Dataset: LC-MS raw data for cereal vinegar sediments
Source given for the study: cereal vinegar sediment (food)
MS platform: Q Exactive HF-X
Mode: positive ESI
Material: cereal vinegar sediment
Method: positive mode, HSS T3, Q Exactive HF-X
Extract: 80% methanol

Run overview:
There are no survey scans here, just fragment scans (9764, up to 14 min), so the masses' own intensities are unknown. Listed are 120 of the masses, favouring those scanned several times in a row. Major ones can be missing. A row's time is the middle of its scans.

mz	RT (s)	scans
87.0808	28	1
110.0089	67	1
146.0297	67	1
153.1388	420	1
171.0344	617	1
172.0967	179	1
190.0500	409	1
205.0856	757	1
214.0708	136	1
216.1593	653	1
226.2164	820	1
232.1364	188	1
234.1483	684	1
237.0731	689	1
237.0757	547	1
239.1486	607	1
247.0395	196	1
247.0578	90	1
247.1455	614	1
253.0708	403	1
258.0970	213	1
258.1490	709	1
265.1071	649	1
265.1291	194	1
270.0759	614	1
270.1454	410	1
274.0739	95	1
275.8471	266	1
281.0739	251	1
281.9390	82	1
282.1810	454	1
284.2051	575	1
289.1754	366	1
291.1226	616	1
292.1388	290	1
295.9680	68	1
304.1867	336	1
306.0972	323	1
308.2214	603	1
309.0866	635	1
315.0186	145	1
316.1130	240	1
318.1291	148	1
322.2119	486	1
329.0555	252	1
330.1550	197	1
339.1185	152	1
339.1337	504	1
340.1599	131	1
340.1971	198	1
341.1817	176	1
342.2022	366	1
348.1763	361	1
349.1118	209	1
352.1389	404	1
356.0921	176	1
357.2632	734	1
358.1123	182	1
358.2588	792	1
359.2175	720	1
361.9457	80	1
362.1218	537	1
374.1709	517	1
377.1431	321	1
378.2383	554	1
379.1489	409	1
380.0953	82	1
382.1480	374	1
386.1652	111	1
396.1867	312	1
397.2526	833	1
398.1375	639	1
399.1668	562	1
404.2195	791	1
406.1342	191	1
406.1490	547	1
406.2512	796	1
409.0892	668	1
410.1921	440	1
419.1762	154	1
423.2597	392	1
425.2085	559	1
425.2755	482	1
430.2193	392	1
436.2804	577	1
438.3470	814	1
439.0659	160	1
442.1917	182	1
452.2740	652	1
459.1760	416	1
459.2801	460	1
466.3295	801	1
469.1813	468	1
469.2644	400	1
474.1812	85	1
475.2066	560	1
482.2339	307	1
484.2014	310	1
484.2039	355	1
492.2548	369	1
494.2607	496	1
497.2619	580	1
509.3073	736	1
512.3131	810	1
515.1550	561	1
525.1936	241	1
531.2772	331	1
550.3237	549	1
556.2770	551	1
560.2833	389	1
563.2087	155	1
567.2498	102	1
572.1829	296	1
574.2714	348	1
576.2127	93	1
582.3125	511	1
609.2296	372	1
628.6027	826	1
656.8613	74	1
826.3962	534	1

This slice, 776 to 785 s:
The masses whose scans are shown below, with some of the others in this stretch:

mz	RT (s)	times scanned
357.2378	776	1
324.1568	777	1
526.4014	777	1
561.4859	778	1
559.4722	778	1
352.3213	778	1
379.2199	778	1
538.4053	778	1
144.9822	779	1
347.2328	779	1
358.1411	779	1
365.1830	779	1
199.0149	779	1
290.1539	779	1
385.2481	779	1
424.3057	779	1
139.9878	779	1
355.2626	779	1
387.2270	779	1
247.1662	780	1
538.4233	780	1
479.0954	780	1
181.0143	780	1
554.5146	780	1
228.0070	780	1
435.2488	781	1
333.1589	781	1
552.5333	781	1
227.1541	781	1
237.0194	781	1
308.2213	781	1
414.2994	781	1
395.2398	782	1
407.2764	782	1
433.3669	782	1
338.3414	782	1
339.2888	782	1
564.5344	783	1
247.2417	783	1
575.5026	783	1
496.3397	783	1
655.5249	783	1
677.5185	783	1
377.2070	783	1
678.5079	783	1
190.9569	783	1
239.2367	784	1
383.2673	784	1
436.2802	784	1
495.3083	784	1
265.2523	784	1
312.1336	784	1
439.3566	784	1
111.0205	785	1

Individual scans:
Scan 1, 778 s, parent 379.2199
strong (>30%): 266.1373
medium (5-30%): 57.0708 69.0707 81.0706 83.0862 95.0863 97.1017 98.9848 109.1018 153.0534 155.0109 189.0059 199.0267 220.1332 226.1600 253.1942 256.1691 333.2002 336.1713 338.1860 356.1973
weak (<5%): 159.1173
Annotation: By mass alone: 109.1018 C8H13+, 97.1017 C7H13+, 95.0863 C7H11+, 83.0862 C6H11+, 81.0706 C6H9+, 69.0707 C5H9+.

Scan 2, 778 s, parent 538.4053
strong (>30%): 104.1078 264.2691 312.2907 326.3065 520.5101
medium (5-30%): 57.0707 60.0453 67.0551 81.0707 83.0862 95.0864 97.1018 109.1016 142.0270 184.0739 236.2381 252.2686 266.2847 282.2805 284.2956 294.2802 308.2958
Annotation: By mass alone: 109.1016 C8H13+, 104.1078 C5H14NO+, 97.1018 C7H13+, 95.0864 C7H11+, 83.0862 C6H11+, 81.0707 C6H9+, 57.0707 C4H9+. Often a marker: 104.1078 (choline); isomers are possible.

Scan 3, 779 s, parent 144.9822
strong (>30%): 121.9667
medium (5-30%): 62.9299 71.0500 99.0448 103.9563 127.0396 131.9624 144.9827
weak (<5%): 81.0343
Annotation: Likely inorganic or metal-containing ion.

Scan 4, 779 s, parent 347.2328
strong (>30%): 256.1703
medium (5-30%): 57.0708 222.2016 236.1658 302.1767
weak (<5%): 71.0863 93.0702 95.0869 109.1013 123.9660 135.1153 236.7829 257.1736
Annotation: Ion C20H31N2O3+; neutral C20H30N2O3, RDBE 7; structure open.
Assigned peaks: 302.1767 C18H24NO3+ (C2H7N lost); 256.1703 C17H22NO+ (C3H9NO2 lost); 236.1658 C14H22NO2+; 109.1013 C8H13+; 95.0869 C7H11+; 93.0702 C7H9+; 57.0708 C4H9+

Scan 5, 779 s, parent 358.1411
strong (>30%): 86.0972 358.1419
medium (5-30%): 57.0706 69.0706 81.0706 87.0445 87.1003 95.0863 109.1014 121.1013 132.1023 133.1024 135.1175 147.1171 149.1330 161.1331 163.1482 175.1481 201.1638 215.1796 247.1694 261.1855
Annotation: Ion formula probably C21H21NNaO3+. This ion alone may not settle the call.
Assigned peaks: 358.1419 precursor; 161.1331 C12H17+; 149.1330 C11H17+; 147.1171 C11H15+; 135.1175 C10H15+; 133.1024 C10H13+; 132.1023 C6H14NO2+; 121.1013 C9H13+; 109.1014 C8H13+; 95.0863 C7H11+; 87.0445 C4H7O2+; 86.0972 C5H12N+; 81.0706 C6H9+; 69.0706 C5H9+; 57.0706 C4H9+

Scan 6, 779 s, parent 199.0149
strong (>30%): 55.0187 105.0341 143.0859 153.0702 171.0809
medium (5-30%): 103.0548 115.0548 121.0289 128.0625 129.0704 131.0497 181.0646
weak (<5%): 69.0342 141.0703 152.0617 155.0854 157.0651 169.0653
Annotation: By mass alone: 115.0548 C9H7+, 103.0548 C8H7+, 55.0187 C3H3O+.

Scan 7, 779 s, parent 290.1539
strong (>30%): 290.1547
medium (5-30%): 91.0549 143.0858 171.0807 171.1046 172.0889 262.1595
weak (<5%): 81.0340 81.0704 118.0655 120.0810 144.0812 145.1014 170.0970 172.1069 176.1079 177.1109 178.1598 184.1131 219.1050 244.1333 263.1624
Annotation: Ion formula probably C20H20NO+.
Assigned peaks: 290.1547 precursor; 262.1595 C19H20N+ (CO lost); 184.1131 C13H14N+; 176.1079 C11H14NO+; 172.0889 C12H12O+•; 171.1046 C12H13N+•; 171.0807 C12H11O+; 170.0970 C12H12N+; 145.1014 C11H13+; 144.0812 C10H10N+; 143.0858 C11H11+; 120.0810 C8H10N+; 118.0655 C8H8N+; 91.0549 C7H7+; 81.0704 C6H9+

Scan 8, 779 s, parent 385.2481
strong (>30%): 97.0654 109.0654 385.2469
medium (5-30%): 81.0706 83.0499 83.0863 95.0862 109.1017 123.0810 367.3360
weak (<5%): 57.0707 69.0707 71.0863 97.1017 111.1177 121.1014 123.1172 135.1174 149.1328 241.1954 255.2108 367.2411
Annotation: Ion formula probably C23H33N2O3+.
Assigned peaks: 385.2469 precursor; 241.1954 C18H25+; 123.0810 C8H11O+; 109.1017 C8H13+; 109.0654 C7H9O+; 97.1017 C7H13+; 97.0654 C6H9O+; 95.0862 C7H11+; 83.0863 C6H11+; 83.0499 C5H7O+; 81.0706 C6H9+; 71.0863 C5H11+; 69.0707 C5H9+; 57.0707 C4H9+

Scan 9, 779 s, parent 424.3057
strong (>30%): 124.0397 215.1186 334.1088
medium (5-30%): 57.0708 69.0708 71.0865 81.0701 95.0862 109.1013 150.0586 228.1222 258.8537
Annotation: By mass alone: 124.0397 C6H6NO2+, 109.1013 C8H13+, 95.0862 C7H11+, 81.0701 C6H9+, 69.0708 C5H9+.

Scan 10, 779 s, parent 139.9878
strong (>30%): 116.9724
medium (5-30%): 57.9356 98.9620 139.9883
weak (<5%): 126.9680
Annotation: Likely inorganic or metal-containing ion.

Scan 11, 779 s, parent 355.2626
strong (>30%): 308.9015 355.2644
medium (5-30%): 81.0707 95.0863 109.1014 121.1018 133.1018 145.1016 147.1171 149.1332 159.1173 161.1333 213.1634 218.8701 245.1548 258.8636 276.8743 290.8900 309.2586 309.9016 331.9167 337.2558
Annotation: Ion C24H35O2+, likely [M+H-2H2O]+ of C24H38O4; structure open.
Assigned peaks: 355.2644 precursor; 309.2586 C23H33+ (CH2O2 lost); 245.1548 C16H21O2+; 161.1333 C12H17+; 159.1173 C12H15+; 149.1332 C11H17+; 147.1171 C11H15+; 145.1016 C11H13+; 133.1018 C10H13+; 121.1018 C9H13+; 109.1014 C8H13+; 95.0863 C7H11+; 81.0707 C6H9+

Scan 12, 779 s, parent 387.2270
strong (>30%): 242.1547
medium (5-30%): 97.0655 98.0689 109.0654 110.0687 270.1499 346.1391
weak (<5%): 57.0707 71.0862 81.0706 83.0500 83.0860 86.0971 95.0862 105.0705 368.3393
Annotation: By mass alone: 109.0654 C7H9O+, 97.0655 C6H9O+. Formula candidates: C22H31N2O4+, score 0.41.

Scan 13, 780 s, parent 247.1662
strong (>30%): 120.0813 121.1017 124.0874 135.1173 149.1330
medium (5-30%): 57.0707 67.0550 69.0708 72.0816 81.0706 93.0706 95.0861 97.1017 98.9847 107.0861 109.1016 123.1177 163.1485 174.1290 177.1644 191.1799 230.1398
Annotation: Ion formula probably C12H19N6+. The call may need more than this one scan.
Assigned peaks: 124.0874 C6H10N3+; 120.0813 C8H10N+; 109.1016 C8H13+; 107.0861 C8H11+; 97.1017 C7H13+; 95.0861 C7H11+; 93.0706 C7H9+; 81.0706 C6H9+; 72.0816 C4H10N+; 69.0708 C5H9+; 67.0550 C5H7+; 57.0707 C4H9+

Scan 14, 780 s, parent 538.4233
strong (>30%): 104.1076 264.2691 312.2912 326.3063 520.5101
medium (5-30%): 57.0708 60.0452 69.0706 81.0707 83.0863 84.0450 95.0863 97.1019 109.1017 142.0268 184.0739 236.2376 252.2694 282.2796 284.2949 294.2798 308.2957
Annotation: Probably LPE O-23:0, C28H60NO6P, as [M+H]+.
Assigned peaks: 326.3063 C20H40NO2+; 312.2912 C19H38NO2+; 294.2798 C19H36NO+; 282.2796 C18H36NO+; 264.2691 C18H34N+; 252.2694 C17H34N+; 236.2376 C16H30N+; 184.0739 C5H15NO4P+; 142.0268 C2H9NO4P+; 109.1017 C8H13+; 104.1076 C5H14NO+; 97.1019 C7H13+; 95.0863 C7H11+; 84.0450 C4H6NO+; 83.0863 C6H11+; 81.0707 C6H9+; 69.0706 C5H9+; 60.0452 C2H6NO+; 57.0708 C4H9+

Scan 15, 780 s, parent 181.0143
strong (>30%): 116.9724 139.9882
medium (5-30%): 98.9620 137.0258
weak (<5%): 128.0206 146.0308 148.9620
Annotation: Likely inorganic or metal-containing ion.

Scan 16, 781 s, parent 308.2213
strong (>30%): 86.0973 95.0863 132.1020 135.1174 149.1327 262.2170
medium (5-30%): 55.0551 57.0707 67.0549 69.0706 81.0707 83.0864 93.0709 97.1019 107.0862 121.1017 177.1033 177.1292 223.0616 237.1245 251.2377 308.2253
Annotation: The ion is C18H30NO3+. Class: Carboxylic acids and derivatives.
Chance of each structure for C18H31NO4 [M+H-H2O]+: 19% N-[[3-Hydroxy-2-(2-pentenyl)cyclopentyl]acetyl]isoleucine, CCC=CCC1C(O)CCC1CC(=O)NC(C(=O)O)C(C)CC; 81% not listed
Assigned peaks: 308.2253 precursor; 262.2170 C17H28NO+ (CH2O2 lost); 177.1292 C12H17O+; 149.1327 C11H17+; 135.1174 C10H15+; 132.1020 C6H14NO2+; 121.1017 C9H13+; 107.0862 C8H11+; 97.1019 C7H13+; 95.0863 C7H11+; 93.0709 C7H9+; 86.0973 C5H12N+; 83.0864 C6H11+; 81.0707 C6H9+; 69.0706 C5H9+; 67.0549 C5H7+; 57.0707 C4H9+; 55.0551 C4H7+

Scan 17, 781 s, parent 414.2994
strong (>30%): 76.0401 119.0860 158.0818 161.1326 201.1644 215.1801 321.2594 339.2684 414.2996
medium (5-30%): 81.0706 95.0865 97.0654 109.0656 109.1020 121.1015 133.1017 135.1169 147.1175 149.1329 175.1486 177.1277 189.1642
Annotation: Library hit: Glycoursodeoxycholic acid; C26H43NO5; [M+H-2H2O]+; CC(CCC(=O)NCC(=O)O)C1CCC2C3C(O)CC4CC(O)CCC4(C)C3CCC12C. Class: Lipids and lipid-like molecules / Steroids and steroid derivatives.
Assigned peaks: 414.2996 precursor; 321.2594 C24H33+ (C2H7NO3 lost); 215.1801 C16H23+; 201.1644 C15H21+; 189.1642 C14H21+; 177.1277 C12H17O+; 175.1486 C13H19+; 161.1326 C12H17+; 158.0818 C7H12NO3+ (*C(C)CCC(=O)NCC(=O)O); 149.1329 C11H17+; 147.1175 C11H15+; 135.1169 C10H15+; 133.1017 C10H13+; 121.1015 C9H13+; 119.0860 C9H11+; 109.1020 C8H13+; 95.0865 C7H11+; 81.0706 C6H9+; 76.0401 C2H6NO2+

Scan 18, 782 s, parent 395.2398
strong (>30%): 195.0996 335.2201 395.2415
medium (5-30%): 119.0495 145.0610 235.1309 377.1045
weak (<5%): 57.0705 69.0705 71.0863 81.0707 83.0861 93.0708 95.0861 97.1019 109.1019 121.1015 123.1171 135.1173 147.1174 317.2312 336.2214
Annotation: Ion C20H36NaO6+, likely [M+Na]+ of C20H36O6; structure open. Class: Fatty Acyls.
Chance of each structure for C20H36O6 [M+Na]+: 7% CCCCCC(O)C(C=CC(O)CCCCCCCC(=O)O)OC(C)=O (in silico); 3% CCCCCC(OC(C)=O)C(O)C=CC(O)CCCCCCCC(=O)O (in silico); 90% not listed
Assigned peaks: 395.2415 precursor; 335.2201 C18H32NaO4+ (C2H4O2 lost); 235.1309 C12H20NaO3+; 195.0996 C9H16NaO3+; 147.1174 C11H15+; 135.1173 C10H15+; 123.1171 C9H15+; 121.1015 C9H13+; 119.0495 C8H7O+; 109.1019 C8H13+; 97.1019 C7H13+; 95.0861 C7H11+; 83.0861 C6H11+; 81.0707 C6H9+; 71.0863 C5H11+; 69.0705 C5H9+; 57.0705 C4H9+

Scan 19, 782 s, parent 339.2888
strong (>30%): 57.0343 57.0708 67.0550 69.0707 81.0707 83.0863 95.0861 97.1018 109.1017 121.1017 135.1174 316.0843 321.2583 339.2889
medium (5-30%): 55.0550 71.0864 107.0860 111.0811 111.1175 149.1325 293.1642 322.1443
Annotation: Lipid MG 18:1 (C21H40O4, [M+H-H2O]+), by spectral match. Class: monoacylglycerol.
Assigned peaks: 339.2889 precursor; 149.1325 C11H17+; 135.1174 C10H15+; 121.1017 C9H13+; 111.1175 C8H15+; 111.0811 C7H11O+; 109.1017 C8H13+; 107.0860 C8H11+; 97.1018 C7H13+; 95.0861 C7H11+; 83.0863 C6H11+; 81.0707 C6H9+; 71.0864 C5H11+; 69.0707 C5H9+; 67.0550 C5H7+; 57.0708 C4H9+; 57.0343 C3H5O+; 55.0550 C4H7+

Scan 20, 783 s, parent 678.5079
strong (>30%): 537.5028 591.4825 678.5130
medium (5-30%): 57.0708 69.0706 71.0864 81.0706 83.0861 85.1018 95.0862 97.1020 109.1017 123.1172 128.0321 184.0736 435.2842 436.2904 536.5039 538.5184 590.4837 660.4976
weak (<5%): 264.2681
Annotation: By mass alone: 123.1172 C9H15+, 109.1017 C8H13+, 97.1020 C7H13+, 95.0862 C7H11+, 85.1018 C6H13+, 83.0861 C6H11+, 81.0706 C6H9+, 71.0864 C5H11+, 69.0706 C5H9+.

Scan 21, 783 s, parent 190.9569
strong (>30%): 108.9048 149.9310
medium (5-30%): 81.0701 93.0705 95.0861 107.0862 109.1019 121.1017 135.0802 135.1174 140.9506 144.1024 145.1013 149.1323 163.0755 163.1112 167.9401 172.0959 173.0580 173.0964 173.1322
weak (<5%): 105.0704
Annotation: No annotation.

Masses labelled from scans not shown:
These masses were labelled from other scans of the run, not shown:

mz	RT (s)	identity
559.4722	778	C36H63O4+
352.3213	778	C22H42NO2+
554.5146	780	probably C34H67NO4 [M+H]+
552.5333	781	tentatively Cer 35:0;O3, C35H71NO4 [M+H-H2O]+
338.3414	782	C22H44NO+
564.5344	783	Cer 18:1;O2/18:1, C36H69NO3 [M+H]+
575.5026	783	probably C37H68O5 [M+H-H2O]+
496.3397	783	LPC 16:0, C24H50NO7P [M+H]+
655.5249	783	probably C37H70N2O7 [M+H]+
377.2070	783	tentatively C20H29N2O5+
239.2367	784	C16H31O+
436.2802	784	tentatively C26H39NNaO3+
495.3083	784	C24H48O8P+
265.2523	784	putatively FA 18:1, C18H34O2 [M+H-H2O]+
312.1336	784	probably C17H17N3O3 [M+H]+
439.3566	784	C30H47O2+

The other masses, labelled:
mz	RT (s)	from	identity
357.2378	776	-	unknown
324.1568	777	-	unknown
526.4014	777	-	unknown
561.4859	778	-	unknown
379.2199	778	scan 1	unknown
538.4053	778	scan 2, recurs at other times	unknown (perhaps background, or a peak's tail)
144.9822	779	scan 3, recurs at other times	probably an inorganic or metal-containing ion (perhaps background, or a peak's tail)
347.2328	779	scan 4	C20H31N2O3+
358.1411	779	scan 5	tentatively C21H21NNaO3+
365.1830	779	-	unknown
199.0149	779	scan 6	unknown
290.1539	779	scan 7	tentatively C20H20NO+
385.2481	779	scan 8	tentatively C23H33N2O3+
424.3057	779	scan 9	unknown
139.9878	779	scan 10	probably an inorganic or metal-containing ion
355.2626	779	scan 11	probably C24H38O4 [M+H-2H2O]+
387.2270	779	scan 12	unknown
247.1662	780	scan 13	tentatively C12H19N6+
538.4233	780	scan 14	likely LPE O-23:0, C28H60NO6P [M+H]+
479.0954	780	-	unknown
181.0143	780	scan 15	probably an inorganic or metal-containing ion
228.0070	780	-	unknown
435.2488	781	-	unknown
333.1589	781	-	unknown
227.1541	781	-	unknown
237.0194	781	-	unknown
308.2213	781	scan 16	C18H30NO3+
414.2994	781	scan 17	putatively Glycoursodeoxycholic acid, C26H43NO5 [M+H-2H2O]+
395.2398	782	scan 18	probably C20H36O6 [M+Na]+
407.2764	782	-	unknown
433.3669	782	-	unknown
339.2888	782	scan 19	putatively MG 18:1, C21H40O4 [M+H-H2O]+
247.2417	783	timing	probably [M+H-2H2O]+ of the molecule that gives 265.2523 (putatively FA 18:1)
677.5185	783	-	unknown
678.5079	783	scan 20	unknown
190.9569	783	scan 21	unknown
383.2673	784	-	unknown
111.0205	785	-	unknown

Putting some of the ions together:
- At 784 s, 2 masses probably come from one molecule, putatively FA 18:1 (C18H34O2): 265.2523 [M+H-H2O]+ and 247.2417 [M+H-2H2O]+.